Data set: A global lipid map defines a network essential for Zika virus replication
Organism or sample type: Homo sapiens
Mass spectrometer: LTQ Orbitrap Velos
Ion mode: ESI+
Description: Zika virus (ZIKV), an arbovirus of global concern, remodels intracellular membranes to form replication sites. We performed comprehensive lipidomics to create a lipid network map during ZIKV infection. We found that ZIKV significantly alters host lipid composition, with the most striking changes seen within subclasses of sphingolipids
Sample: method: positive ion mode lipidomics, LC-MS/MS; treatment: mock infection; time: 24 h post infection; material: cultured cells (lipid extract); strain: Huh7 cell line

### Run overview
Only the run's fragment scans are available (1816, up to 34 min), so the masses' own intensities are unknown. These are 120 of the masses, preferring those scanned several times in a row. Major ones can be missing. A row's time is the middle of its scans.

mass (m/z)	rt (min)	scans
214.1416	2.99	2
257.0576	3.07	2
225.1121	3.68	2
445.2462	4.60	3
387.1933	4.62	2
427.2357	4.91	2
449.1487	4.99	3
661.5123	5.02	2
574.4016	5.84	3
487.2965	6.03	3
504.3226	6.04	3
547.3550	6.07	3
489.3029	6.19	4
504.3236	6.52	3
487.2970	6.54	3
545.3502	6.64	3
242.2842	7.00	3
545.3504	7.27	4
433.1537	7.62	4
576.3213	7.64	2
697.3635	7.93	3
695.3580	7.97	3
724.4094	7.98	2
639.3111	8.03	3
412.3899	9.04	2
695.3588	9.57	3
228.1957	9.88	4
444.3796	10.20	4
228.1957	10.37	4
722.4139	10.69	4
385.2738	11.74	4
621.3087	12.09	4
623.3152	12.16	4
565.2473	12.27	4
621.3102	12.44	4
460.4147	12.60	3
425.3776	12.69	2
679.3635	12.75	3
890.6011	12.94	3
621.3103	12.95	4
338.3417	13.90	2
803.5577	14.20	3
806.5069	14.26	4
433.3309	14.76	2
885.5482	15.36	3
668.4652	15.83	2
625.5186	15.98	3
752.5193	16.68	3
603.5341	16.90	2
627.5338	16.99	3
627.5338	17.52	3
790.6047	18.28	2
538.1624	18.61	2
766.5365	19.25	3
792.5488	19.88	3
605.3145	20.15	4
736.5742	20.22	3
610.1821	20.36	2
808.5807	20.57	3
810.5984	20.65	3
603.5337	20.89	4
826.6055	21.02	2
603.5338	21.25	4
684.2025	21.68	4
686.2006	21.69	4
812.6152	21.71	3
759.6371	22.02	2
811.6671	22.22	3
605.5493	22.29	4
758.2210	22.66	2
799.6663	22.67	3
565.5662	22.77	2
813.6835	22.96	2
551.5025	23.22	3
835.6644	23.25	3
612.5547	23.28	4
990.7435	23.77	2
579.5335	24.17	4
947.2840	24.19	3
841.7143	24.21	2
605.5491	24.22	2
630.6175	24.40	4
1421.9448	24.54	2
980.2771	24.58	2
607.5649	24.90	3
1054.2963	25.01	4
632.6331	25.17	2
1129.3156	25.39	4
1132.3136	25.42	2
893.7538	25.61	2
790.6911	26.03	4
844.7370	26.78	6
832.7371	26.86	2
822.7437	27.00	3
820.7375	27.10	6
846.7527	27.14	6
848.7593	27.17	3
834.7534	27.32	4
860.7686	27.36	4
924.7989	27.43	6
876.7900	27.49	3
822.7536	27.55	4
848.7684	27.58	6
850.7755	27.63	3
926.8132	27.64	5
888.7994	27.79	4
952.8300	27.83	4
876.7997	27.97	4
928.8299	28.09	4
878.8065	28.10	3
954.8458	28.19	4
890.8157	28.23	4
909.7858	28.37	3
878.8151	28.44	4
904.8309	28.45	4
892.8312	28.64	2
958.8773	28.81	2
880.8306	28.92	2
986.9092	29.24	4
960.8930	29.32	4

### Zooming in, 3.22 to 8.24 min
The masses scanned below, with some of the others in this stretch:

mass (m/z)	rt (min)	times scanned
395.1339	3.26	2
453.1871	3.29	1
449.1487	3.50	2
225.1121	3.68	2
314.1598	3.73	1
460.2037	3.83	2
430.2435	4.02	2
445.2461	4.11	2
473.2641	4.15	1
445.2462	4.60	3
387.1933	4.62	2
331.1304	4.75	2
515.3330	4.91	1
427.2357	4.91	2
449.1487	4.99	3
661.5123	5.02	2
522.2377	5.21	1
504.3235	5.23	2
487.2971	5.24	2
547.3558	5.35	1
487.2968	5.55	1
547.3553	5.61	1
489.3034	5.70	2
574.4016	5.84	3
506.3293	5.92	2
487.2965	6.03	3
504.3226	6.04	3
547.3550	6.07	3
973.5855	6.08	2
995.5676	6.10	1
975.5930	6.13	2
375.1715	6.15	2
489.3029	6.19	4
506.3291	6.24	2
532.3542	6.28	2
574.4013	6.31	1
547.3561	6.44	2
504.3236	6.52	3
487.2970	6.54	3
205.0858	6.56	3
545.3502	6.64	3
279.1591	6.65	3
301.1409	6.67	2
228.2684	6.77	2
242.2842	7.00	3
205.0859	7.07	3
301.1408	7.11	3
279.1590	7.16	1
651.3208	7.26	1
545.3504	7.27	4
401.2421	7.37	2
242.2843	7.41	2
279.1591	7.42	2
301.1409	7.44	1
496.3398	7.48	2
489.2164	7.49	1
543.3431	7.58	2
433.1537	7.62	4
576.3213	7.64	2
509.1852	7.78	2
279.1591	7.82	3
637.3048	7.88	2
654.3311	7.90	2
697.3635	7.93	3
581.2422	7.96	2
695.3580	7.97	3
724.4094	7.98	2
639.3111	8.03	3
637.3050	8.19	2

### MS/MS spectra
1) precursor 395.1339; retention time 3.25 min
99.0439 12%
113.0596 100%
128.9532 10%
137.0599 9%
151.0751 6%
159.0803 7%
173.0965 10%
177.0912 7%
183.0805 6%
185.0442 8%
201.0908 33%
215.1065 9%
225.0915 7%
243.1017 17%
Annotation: Tentative formulas, best first: C19H23O9+, score 0.63; C20H19N4O5+, score 0.34. Under C19H23O9+: peaks explained: 243.1017 C15H15O3+, 225.0915 C15H13O2+, 215.1065 C14H15O2+, 201.0908 C13H13O2+, 185.0442 C8H9O5+, 183.0805 C13H11O+, 177.0912 C11H13O2+, 173.0965 C12H13O+, 159.0803 C11H11O+, 151.0751 C9H11O2+, 137.0599 C8H9O2+, 113.0596 C6H9O2+, 99.0439 C5H7O2+.

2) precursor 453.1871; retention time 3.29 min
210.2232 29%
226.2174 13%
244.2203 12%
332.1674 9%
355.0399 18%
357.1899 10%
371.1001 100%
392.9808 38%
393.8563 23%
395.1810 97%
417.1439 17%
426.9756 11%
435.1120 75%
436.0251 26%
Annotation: Best ion formula, uncertain: C24H30NaO7+. Much of the strong signal is not assigned to this ion.

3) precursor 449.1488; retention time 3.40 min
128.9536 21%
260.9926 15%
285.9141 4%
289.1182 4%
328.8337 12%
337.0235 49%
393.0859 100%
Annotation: Losses from the precursor: C4H8 to 393.0859. Tentative formulas, best first: C20H25N4O6S+, score 0.16.

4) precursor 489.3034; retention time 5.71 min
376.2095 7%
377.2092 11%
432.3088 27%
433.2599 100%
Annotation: Best ion formula, uncertain: C29H44O4P+. The selected precursor is its M+2 isotope peak.

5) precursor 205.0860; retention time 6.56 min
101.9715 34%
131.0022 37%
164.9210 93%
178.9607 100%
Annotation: Likely inorganic or metal-containing ion. A better scan would help confirm this.

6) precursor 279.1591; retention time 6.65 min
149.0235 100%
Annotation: C16H23O4+; most likely C16H22O4 as [M+H]+. No structure assigned. Class: Benzene and substituted derivatives.
Peaks: 149.0235: C8H5O3+
Structure candidates for C16H22O4 [M+H]+, most likely first: Dibutyl phthalate, CCCCOC(=O)c1ccccc1C(=O)OCCCC, p=0.29 | Diisobutyl phthalate, CC(C)COC(=O)c1ccccc1C(=O)OCC(C)C, p=0.06 | Octyl hydrogen phthalate, CCCCCCCCOC(=O)c1ccccc1C(=O)O, p=0.06 | something else, p=0.59

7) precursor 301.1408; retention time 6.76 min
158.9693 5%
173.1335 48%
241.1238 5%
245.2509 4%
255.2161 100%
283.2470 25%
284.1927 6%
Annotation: Best ion formula, uncertain: C16H22NaO4+. A better scan would help confirm this. Much of the strong signal is not assigned to this ion.

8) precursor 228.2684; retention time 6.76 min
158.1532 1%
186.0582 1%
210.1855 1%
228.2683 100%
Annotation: Best ion formula, uncertain: C15H34N+.

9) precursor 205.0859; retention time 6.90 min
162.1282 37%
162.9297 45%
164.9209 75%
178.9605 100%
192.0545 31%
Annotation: Likely inorganic or metal-containing ion. A better scan would help confirm this.

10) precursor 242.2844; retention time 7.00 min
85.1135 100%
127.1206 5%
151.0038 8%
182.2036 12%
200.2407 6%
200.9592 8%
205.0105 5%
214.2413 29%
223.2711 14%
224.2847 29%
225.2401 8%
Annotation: Best ion formula, uncertain: C16H36N+. A better scan would help confirm this. Much of the strong signal is not assigned to this ion.

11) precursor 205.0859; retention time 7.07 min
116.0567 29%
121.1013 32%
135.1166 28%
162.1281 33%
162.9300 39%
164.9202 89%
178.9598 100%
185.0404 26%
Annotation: Likely inorganic or metal-containing ion.

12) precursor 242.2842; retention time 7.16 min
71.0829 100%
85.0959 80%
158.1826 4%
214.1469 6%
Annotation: Best ion formula, uncertain: C16H36N+. Much of the strong signal is not assigned to this ion.

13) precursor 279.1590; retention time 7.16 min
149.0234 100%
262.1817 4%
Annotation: C16H23O4+; most likely C16H22O4 as [M+H]+. No structure assigned. Class: Benzene and substituted derivatives.
Peaks: 149.0234: C8H5O3+
Structure candidates for C16H22O4 [M+H]+, most likely first: Dibutyl phthalate, CCCCOC(=O)c1ccccc1C(=O)OCCCC, p=0.27 | Diisobutyl phthalate, CC(C)COC(=O)c1ccccc1C(=O)OCC(C)C, p=0.06 | Octyl hydrogen phthalate, CCCCCCCCOC(=O)c1ccccc1C(=O)O, p=0.05 | something else, p=0.62

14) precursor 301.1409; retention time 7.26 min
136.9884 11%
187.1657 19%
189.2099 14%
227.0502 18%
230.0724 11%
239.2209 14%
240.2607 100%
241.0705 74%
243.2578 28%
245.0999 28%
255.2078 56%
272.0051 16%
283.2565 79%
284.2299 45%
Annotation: Composition C16H22NaO4+; not identified further. This ion alone may not settle the call. Much of the strong signal is not assigned to this ion.

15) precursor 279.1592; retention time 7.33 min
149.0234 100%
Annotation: C16H23O4+; most likely C16H22O4 as [M+H]+. No structure assigned. Class: Benzene and substituted derivatives.
Peaks: 149.0234: C8H5O3+

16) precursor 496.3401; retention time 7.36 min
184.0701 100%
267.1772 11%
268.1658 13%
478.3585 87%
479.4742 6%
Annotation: Best ion formula, uncertain: C24H51NO7P+. A better scan would help confirm this.

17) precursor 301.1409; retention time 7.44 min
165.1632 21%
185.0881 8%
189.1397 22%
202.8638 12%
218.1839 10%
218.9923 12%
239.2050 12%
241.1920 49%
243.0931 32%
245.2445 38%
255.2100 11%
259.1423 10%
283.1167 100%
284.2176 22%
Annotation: Composition C16H22NaO4+; not identified further. This ion alone may not settle the call.

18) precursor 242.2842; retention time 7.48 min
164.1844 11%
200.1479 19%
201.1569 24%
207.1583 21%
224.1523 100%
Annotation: Composition C16H36N+; not identified further. Much of the strong signal is not assigned to this ion.

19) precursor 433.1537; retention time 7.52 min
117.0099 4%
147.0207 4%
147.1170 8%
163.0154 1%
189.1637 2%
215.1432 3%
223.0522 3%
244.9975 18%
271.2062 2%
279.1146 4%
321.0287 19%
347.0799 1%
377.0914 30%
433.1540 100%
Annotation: Losses from the precursor: C4H8 to 377.0914. By mass alone: 147.1170 C11H15+. Tentative formulas, best first: C19H31O7P2+, score 0.25.

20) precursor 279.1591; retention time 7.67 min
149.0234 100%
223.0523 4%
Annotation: C16H23O4+; most likely C16H22O4 as [M+H]+. No structure assigned. A better scan would help confirm this.
Peaks: 149.0234: C8H5O3+

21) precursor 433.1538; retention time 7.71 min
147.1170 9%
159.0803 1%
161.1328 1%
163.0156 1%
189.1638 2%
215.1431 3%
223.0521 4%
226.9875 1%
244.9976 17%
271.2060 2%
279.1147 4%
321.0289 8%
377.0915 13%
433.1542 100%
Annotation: Losses from the precursor: C4H8 to 377.0915. By mass alone: 161.1328 C12H17+, 147.1170 C11H15+.

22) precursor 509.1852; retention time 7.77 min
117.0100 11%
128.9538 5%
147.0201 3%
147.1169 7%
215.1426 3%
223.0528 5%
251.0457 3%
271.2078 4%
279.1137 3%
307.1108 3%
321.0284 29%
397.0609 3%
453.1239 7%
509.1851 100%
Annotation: Losses from the precursor: C4H8 to 453.1239. By mass alone: 147.1169 C11H15+.

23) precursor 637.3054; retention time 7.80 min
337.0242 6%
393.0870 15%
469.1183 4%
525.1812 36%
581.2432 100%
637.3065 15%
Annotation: Losses from the precursor: C4H8 to 581.2432. Tentative formulas, best first: C29H49O15+, score 0.89. Top candidate: [M+H]+ of C29H48O15. Under C29H49O15+: assigned product ions: 581.2432 C25H41O15+, 525.1812 C21H33O15+, 469.1183 C17H25O15+, 393.0870 C11H21O15+.

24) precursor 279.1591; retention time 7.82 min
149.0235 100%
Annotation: C16H23O4+; most likely C16H22O4 as [M+H]+. No structure assigned. Class: Benzene and substituted derivatives.
Peaks: 149.0235: C8H5O3+
Structure candidates for C16H22O4 [M+H]+, most likely first: Dibutyl phthalate, CCCCOC(=O)c1ccccc1C(=O)OCCCC, p=0.29 | Diisobutyl phthalate, CC(C)COC(=O)c1ccccc1C(=O)OCC(C)C, p=0.07 | Octyl hydrogen phthalate, CCCCCCCCOC(=O)c1ccccc1C(=O)O, p=0.05 | something else, p=0.59

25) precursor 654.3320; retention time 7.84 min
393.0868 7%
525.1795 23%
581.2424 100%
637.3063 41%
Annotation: Best ion formula, uncertain: C33H54NO8P2+.
Peaks: 393.0868: C15H23O8P2+ | 525.1795: C25H35O8P2+ | 581.2424: C29H43O8P2+ (C4H11N lost) | 637.3063: C33H51O8P2+ (NH3 lost)
Structure candidates for C33H50O8P2 [M+NH4]+, most likely first: CC(C)(C)c1ccc(OP2(=O)OCC3(CO2)COP(=O)(Oc2ccc(C(C)(C)C)cc2C(C)(C)C)OC3)c(C(C)(C)C)c1, p=0.33 | something else, p=0.67

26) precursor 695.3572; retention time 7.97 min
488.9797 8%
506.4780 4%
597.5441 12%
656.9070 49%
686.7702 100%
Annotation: Best ion formula, uncertain: C35H57N2O8P2+. This ion alone may not settle the call. Much of the strong signal is not assigned to this ion.

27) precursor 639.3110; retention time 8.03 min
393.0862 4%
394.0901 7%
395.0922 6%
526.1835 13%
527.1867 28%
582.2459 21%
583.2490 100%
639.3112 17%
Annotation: Losses from the precursor: C4H8 to 583.2490. Tentative formulas, best first: C31H47N2O12+, score 0.09.

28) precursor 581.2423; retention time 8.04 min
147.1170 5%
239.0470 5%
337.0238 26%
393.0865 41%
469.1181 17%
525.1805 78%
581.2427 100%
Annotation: Losses from the precursor: C4H8 to 525.1805. By mass alone: 147.1170 C11H15+. Tentative formulas, best first: C30H37N4O6S+, score 0.09.

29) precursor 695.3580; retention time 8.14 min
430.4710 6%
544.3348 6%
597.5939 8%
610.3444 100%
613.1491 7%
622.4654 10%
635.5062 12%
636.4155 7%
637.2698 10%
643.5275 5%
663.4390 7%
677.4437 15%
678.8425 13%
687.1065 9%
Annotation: Best ion formula, uncertain: C35H57N2O8P2+. This ion alone may not settle the call.

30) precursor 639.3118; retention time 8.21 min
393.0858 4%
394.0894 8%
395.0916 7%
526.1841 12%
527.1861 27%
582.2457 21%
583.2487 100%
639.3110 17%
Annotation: Losses from the precursor: C4H8 to 583.2487. Tentative formulas, best first: C31H47N2O12+, score 0.15.

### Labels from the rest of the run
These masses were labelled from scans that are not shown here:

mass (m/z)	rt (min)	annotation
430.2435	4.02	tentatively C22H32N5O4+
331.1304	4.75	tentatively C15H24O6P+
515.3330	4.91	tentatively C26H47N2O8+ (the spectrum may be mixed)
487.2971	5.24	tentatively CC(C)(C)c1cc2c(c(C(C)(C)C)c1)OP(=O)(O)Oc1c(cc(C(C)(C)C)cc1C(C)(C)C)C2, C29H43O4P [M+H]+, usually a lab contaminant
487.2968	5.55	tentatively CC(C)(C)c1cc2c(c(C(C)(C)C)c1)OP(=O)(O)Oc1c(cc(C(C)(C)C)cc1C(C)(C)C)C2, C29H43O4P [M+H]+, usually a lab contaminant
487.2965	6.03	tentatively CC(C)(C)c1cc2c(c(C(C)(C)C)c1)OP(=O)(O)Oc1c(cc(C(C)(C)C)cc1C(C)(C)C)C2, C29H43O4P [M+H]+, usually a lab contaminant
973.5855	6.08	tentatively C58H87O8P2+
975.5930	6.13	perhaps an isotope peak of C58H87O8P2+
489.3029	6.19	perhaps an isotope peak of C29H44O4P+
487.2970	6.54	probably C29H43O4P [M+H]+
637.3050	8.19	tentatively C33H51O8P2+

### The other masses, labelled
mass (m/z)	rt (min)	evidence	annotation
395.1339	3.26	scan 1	unassigned
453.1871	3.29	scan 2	tentatively C24H30NaO7+ (the spectrum may be mixed)
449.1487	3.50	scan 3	unassigned
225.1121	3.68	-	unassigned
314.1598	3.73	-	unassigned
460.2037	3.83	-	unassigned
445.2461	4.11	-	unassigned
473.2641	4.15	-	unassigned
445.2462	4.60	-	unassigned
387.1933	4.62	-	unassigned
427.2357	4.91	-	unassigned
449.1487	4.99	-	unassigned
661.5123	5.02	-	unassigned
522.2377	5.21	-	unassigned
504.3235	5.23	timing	probably [M+NH4]+ of the molecule that gives 487.2971 (C29H43O4P), usually a lab contaminant
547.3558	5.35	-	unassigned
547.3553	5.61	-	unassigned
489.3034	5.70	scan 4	perhaps an isotope peak of C29H44O4P+
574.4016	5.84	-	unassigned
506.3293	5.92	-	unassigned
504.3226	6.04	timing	probably [M+NH4]+ of the molecule that gives 487.2965 (C29H43O4P), usually a lab contaminant
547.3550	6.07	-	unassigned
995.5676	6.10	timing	probably [2M+Na]+ of the molecule that gives 487.2965 (C29H43O4P), usually a lab contaminant
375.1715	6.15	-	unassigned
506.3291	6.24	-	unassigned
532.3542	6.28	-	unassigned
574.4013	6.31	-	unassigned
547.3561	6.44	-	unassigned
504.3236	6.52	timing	probably [M+NH4]+ of the molecule that gives 487.2970 (C29H43O4P)
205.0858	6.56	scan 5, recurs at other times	probably an inorganic or metal-containing ion (perhaps background, or a peak's tail)
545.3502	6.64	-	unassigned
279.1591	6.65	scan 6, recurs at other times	probably C16H22O4 [M+H]+ (perhaps background, or a peak's tail)
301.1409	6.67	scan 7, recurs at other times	tentatively C16H22NaO4+ (the spectrum may be mixed) (perhaps background, or a peak's tail)
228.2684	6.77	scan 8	tentatively C15H34N+
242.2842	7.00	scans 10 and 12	tentatively C16H36N+ (the spectrum may be mixed)
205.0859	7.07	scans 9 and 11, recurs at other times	probably an inorganic or metal-containing ion (perhaps background, or a peak's tail)
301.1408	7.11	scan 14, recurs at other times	probably C16H22NaO4+ (the spectrum may be mixed) (perhaps background, or a peak's tail)
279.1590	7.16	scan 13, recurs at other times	probably C16H22O4 [M+H]+ (perhaps background, or a peak's tail)
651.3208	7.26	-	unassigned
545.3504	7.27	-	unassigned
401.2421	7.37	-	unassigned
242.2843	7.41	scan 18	probably C16H36N+ (the spectrum may be mixed)
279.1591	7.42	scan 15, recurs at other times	probably C16H22O4 [M+H]+ (perhaps background, or a peak's tail)
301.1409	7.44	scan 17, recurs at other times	probably C16H22NaO4+ (perhaps background, or a peak's tail)
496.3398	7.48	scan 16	tentatively C24H51NO7P+
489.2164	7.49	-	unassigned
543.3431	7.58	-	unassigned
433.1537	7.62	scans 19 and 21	unassigned
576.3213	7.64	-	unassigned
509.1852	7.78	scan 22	unassigned
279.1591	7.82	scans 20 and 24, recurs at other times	probably C16H22O4 [M+H]+ (perhaps background, or a peak's tail)
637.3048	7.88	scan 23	unassigned
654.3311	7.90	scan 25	tentatively C33H54NO8P2+
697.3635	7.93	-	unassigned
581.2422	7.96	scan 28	unassigned
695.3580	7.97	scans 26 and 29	tentatively C35H57N2O8P2+ (the spectrum may be mixed)
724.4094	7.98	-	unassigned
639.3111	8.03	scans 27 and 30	unassigned

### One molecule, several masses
- At 5.24 min, 2 masses probably come from one molecule, tentatively CC(C)(C)c1cc2c(c(C(C)(C)C)c1)OP(=O)(O)Oc1c(cc(C(C)(C)C)cc1C(C)(C)C)C2 (C29H43O4P), usually a lab contaminant: 487.2971 [M+H]+ and 504.3235 [M+NH4]+.
- At 6.03 min, 3 masses probably come from one molecule, tentatively CC(C)(C)c1cc2c(c(C(C)(C)C)c1)OP(=O)(O)Oc1c(cc(C(C)(C)C)cc1C(C)(C)C)C2 (C29H43O4P), usually a lab contaminant: 487.2965 [M+H]+, 504.3226 [M+NH4]+ and 995.5676 [2M+Na]+.
- At 6.54 min, 2 masses probably come from one molecule, C29H43O4P: 487.2970 [M+H]+ and 504.3236 [M+NH4]+.